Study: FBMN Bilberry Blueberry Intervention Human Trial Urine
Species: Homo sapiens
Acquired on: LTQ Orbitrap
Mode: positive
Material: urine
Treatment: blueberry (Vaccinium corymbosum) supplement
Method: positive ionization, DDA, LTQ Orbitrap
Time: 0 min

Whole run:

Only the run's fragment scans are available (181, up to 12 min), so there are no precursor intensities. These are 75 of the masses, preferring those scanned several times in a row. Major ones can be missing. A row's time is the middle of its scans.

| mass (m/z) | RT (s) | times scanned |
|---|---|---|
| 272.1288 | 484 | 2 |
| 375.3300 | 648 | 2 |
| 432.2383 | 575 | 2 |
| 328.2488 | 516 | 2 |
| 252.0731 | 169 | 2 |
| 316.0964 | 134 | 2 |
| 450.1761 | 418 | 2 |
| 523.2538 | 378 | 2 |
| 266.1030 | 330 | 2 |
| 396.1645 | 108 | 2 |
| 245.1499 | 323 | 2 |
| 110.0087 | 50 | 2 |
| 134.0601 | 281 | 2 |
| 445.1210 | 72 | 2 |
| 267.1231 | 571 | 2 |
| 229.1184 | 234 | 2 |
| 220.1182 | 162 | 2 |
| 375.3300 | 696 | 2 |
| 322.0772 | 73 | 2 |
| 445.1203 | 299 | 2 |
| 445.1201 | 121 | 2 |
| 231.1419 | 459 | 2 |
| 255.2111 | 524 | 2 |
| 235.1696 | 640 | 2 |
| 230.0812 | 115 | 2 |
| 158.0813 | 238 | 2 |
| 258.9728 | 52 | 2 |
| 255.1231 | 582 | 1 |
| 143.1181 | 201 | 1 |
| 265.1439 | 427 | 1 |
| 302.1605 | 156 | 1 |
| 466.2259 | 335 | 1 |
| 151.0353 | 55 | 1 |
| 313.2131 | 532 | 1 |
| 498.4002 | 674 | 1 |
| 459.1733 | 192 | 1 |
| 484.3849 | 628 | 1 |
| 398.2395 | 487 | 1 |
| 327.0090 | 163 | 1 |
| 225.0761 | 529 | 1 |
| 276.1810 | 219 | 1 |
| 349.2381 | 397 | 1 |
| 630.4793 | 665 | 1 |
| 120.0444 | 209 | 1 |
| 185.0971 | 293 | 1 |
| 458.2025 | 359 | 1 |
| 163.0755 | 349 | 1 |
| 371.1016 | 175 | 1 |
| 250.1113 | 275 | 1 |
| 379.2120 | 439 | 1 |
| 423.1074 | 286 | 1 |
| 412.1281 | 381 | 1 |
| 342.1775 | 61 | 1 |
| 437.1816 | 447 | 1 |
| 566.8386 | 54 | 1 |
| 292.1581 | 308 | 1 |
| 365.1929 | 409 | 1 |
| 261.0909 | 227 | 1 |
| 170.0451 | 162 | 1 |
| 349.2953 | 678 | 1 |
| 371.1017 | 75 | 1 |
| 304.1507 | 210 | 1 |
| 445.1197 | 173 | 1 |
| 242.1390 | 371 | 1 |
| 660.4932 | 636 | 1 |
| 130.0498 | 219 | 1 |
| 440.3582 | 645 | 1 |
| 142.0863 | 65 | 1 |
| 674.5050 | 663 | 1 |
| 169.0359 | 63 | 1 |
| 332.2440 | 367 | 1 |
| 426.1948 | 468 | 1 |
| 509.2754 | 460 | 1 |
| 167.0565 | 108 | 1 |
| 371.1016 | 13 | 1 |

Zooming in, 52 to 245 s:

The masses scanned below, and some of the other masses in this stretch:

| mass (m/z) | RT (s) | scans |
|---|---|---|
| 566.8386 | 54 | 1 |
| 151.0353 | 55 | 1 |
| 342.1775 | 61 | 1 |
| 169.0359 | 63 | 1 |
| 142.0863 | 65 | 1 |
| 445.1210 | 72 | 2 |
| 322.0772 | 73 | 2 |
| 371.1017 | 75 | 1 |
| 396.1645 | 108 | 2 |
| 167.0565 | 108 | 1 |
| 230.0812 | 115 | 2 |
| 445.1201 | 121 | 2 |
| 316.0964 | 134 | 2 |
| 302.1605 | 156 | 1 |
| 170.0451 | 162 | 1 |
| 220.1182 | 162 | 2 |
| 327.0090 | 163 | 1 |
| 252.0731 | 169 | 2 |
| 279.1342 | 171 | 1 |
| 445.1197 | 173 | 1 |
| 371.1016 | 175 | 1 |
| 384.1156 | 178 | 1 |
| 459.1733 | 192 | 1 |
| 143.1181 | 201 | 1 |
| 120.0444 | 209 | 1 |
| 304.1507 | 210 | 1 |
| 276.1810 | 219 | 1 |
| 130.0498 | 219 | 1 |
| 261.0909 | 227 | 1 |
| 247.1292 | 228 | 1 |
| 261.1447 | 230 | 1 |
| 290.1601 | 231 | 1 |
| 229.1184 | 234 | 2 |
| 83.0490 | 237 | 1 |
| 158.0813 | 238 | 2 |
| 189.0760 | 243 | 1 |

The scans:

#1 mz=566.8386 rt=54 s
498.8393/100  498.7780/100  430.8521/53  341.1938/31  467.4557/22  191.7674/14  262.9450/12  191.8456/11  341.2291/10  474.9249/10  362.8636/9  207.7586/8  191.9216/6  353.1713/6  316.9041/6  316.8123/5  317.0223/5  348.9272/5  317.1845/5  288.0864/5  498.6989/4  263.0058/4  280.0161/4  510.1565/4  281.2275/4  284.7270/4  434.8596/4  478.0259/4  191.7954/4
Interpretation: Reads as inorganic or metal-containing ion.

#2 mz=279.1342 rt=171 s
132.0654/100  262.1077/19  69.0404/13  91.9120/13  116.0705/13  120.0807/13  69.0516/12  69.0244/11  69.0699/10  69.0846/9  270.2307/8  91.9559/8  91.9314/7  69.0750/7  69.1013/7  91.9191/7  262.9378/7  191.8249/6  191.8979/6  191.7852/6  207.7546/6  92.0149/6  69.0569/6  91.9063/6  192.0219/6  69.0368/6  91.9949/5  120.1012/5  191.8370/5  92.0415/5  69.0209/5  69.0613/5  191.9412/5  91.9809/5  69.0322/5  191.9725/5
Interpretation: Tentative composition C14H19N2O4+. This scan alone may not settle the call.
Structure candidates for C14H18N2O4 [M+H]+, most likely first:
  24% NC(Cc1ccccc1)C(=O)N1CC(O)CC1C(=O)O
  5% alpha-ribazole, Cc1cc2ncn(C3OC(CO)C(O)C3O)c2cc1C
  71% something else
Peaks:
  262.1077 = C14H16NO4+ loss of NH3
  132.0654 = C5H10NO3+
  120.1012 = C5H14NO2+
  120.0807 = C8H10N+
  116.0705 = C5H10NO2+
  69.0699 = C5H9+

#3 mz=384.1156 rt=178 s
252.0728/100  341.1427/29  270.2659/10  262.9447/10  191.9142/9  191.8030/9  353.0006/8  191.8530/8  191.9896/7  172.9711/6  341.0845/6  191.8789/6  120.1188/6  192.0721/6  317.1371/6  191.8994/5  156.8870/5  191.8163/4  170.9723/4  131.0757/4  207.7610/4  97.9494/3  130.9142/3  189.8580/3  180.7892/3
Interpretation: [M+H]+ of C14H17N5O8, probably S-N6-succinyladenosine, O=C(O)CC(Nc1ncnc2c1ncn2C1OC(CO)C(O)C1O)C(=O)O. This scan alone may not settle the call.
Structure candidates for C14H17N5O8 [M+H]+, most likely first:
  72% S-N6-succinyladenosine, O=C(O)CC(Nc1ncnc2c1ncn2C1OC(CO)C(O)C1O)C(=O)O
  28% something else
Peaks:
  252.0728 = C9H10N5O4+ (piece *n1cnc2c(NC(CC(=O)O)C(=O)O)ncnc21)

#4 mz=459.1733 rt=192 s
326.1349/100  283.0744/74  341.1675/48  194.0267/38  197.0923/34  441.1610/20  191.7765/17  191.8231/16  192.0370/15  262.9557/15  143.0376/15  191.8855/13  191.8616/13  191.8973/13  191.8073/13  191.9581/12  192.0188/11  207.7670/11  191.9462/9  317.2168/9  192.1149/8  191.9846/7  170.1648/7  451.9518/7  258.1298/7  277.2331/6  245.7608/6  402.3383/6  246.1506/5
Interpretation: Mass differences fit H2O to 441.1610.

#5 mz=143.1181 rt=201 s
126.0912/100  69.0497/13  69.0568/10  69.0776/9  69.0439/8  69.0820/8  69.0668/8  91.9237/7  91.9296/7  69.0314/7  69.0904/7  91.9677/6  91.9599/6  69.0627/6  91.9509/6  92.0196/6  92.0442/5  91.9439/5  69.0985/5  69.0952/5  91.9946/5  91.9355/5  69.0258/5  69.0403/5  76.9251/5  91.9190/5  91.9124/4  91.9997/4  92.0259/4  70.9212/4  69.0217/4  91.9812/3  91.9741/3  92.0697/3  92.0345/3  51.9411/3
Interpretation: Tentative composition C7H15N2O+.
Peaks:
  126.0912 = C7H12NO+ loss of NH3
  69.0439 = C3H5N2+ loss of C4H10O

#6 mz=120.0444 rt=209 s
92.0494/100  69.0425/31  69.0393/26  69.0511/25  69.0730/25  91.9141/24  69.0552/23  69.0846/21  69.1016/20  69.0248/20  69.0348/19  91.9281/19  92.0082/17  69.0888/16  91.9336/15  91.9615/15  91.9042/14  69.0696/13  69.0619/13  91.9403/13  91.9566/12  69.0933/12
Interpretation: Ion formula C7H6NO+; adduct and structure open. Some main peaks are unassigned, so the spectrum may be mixed.

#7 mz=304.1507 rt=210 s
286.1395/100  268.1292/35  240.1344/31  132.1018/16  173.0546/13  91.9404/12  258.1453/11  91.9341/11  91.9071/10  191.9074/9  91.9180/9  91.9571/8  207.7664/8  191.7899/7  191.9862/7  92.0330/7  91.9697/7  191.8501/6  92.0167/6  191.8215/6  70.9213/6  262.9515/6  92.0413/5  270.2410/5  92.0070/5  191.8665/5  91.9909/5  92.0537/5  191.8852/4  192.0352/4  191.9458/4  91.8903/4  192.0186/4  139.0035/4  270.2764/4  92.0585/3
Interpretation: Tentative composition C12H22N3O6+. This scan alone may not settle the call.
Structure candidates for C12H21N3O6 [M+H]+, most likely first:
  12% 1,3,5-tris(2-hydroxypropyl)-1,3,5-triazinane-2,4,6-trione, CC(O)Cn1c(=O)n(CC(C)O)c(=O)n(CC(C)O)c1=O
  88% something else
Peaks:
  286.1395 = C12H20N3O5+ loss of H2O
  268.1292 = C12H18N3O4+ loss of 2 H2O
  240.1344 = C11H18N3O3+ loss of CH2O2 + H2O
  173.0546 = C6H9N2O4+
  132.1018 = C6H14NO2+
  92.0330 = C2H6NO3+

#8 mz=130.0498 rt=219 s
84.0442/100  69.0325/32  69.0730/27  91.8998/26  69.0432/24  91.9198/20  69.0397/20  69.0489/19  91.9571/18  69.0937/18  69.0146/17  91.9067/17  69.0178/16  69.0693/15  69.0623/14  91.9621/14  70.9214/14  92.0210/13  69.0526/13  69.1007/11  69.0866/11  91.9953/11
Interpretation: C5H8NO3+; most likely C5H7NO3 as [M+H]+. No structure assigned. Some main peaks are unassigned, so the spectrum may be mixed.

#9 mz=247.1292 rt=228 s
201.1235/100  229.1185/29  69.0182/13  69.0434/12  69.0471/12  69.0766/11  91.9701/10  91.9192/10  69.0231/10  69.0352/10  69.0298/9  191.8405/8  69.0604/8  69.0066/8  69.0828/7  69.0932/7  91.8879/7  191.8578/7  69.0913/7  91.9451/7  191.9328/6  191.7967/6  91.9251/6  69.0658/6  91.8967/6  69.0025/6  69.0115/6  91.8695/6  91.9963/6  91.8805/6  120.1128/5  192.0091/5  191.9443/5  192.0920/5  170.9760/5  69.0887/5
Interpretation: C10H19N2O5+; most likely C10H18N2O5 as [M+H]+. No structure assigned. This scan alone may not settle the call.
Peaks:
  229.1185 = C10H17N2O4+ loss of H2O
  201.1235 = C9H17N2O3+ loss of CH2O2

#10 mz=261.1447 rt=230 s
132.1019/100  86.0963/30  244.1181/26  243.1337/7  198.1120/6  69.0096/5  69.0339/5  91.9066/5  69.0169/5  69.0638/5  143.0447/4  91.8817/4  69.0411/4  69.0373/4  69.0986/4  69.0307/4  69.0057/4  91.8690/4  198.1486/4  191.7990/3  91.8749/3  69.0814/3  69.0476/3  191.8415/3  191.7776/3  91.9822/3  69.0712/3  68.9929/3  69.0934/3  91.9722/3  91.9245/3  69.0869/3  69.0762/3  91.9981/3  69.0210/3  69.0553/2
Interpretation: Tentatively gamma-Glutamylleucine, CC(C)CC(NC(=O)CCC(N)C(=O)O)C(=O)O or a related isomer (C11H20N2O5, [M+H]+). Likely class: Carboxylic acids and derivatives.
Structure candidates for C11H20N2O5 [M+H]+, most likely first:
  31% gamma-Glutamylleucine, CC(C)CC(NC(=O)CCC(N)C(=O)O)C(=O)O
  20% gamma-Glu-Ile, CCC(C)C(NC(=O)CCC(N)C(=O)O)C(=O)O
  49% something else
Peaks:
  244.1181 = C11H18NO5+ loss of NH3
  243.1337 = C11H19N2O4+ loss of H2O
  198.1120 = C10H16NO3+ loss of CH5NO2
  143.0447 = C5H7N2O3+
  132.1019 = C6H14NO2+
  86.0963 = C5H12N+
  69.0339 = C4H5O+

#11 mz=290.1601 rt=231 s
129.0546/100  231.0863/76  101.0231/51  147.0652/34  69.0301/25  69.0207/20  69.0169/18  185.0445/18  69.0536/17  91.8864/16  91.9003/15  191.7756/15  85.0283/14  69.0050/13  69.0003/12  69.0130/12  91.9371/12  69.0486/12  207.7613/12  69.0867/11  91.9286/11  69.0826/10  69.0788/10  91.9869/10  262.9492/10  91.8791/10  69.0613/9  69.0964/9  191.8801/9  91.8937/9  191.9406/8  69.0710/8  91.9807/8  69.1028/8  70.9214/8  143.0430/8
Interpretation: C13H24NO6+; most likely C13H23NO6 as [M+H]+. No structure assigned. This scan alone may not settle the call.
Structure candidates for C13H24NO6 [M]+, most likely first:
  7% COC(=O)CCCC(=O)OC(CC(=O)O)C[N+](C)(C)C
  93% something else
Peaks:
  231.0863 = C10H15O6+ loss of C3H9N
  147.0652 = C6H11O4+
  129.0546 = C6H9O3+
  101.0231 = C4H5O3+
  85.0283 = C4H5O2+

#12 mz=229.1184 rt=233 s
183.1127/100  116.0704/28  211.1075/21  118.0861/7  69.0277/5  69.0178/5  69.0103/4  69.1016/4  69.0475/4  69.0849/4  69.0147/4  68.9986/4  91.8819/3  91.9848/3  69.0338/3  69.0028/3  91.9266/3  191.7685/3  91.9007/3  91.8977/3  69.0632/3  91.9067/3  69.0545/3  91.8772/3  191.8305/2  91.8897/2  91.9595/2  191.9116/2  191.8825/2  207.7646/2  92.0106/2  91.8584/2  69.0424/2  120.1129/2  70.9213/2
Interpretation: C10H17N2O4+; most likely C10H16N2O4 as [M+H]+. No structure assigned. This scan alone may not settle the call.
Peaks:
  211.1075 = C10H15N2O3+ loss of H2O
  183.1127 = C9H15N2O2+ loss of CH2O2
  118.0861 = C5H12NO2+
  116.0704 = C5H10NO2+

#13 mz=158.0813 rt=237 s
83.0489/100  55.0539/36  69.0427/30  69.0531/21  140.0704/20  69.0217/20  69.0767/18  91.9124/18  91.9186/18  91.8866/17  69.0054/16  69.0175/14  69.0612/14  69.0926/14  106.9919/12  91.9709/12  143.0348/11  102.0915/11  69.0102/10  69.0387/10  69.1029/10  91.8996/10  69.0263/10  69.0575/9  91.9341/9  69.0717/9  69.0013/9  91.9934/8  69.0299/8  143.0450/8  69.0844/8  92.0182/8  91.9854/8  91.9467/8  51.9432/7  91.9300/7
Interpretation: Tentative composition C7H12NO3+.

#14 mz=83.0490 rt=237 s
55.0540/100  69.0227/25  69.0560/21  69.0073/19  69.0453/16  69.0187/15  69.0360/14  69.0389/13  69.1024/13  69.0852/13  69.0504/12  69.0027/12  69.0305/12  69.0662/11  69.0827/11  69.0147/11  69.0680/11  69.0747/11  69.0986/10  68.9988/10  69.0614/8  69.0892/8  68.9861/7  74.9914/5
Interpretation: Tentative composition C5H7O+. Some main peaks are unassigned, so the spectrum may be mixed.

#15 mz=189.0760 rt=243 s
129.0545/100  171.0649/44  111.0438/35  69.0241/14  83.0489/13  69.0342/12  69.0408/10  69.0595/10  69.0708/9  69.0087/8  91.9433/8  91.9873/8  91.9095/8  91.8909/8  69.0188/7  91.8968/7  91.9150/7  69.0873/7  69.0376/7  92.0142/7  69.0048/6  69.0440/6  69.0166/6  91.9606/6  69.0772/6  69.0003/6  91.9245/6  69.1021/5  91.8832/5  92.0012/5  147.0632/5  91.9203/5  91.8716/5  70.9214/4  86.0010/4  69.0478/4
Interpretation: C8H13O5+; most likely C8H12O5 as [M+H]+. No structure assigned.
Peaks:
  171.0649 = C8H11O4+ loss of H2O
  129.0545 = C6H9O3+ loss of C2H4O2
  111.0438 = C6H7O2+ loss of C2H6O3
  83.0489 = C5H7O+
  69.0342 = C4H5O+

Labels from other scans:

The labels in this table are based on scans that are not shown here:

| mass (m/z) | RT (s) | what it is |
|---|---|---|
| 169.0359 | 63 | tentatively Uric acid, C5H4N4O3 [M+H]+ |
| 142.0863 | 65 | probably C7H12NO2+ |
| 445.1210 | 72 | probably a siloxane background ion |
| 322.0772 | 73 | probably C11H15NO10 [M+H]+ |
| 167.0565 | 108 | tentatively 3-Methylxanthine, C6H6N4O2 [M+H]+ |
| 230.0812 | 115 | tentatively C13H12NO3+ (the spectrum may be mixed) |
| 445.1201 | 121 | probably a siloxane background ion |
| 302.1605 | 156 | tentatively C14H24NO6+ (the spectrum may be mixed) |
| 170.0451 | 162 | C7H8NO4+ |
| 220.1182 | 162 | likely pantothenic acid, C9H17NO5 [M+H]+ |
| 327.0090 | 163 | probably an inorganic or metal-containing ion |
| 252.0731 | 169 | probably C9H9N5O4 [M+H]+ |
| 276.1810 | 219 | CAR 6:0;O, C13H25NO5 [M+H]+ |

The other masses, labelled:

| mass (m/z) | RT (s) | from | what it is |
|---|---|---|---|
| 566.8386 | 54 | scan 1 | probably an inorganic or metal-containing ion |
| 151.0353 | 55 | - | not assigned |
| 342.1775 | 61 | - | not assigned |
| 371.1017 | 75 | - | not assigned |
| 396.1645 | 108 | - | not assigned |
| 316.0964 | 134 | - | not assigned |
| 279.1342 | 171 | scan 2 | tentatively C14H19N2O4+ |
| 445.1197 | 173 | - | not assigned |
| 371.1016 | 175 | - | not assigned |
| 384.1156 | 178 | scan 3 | likely S-N6-succinyladenosine, C14H17N5O8 [M+H]+ |
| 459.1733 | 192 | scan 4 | not assigned |
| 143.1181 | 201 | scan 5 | tentatively C7H15N2O+ |
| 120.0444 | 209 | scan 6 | probably C7H6NO+ (the spectrum may be mixed) |
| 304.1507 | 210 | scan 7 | tentatively C12H22N3O6+ |
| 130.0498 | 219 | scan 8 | probably C5H7NO3 [M+H]+ (the spectrum may be mixed) |
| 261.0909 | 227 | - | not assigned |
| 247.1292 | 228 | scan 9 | probably C10H18N2O5 [M+H]+ |
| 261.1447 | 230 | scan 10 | tentatively gamma-Glutamylleucine or an isomer, C11H20N2O5 [M+H]+ |
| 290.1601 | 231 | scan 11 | probably C13H23NO6 [M+H]+ |
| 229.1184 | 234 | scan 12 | probably C10H16N2O4 [M+H]+ |
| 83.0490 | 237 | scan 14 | tentatively C5H7O+ (the spectrum may be mixed) |
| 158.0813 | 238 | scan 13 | tentatively C7H12NO3+ |
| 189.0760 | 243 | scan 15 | probably C8H12O5 [M+H]+ |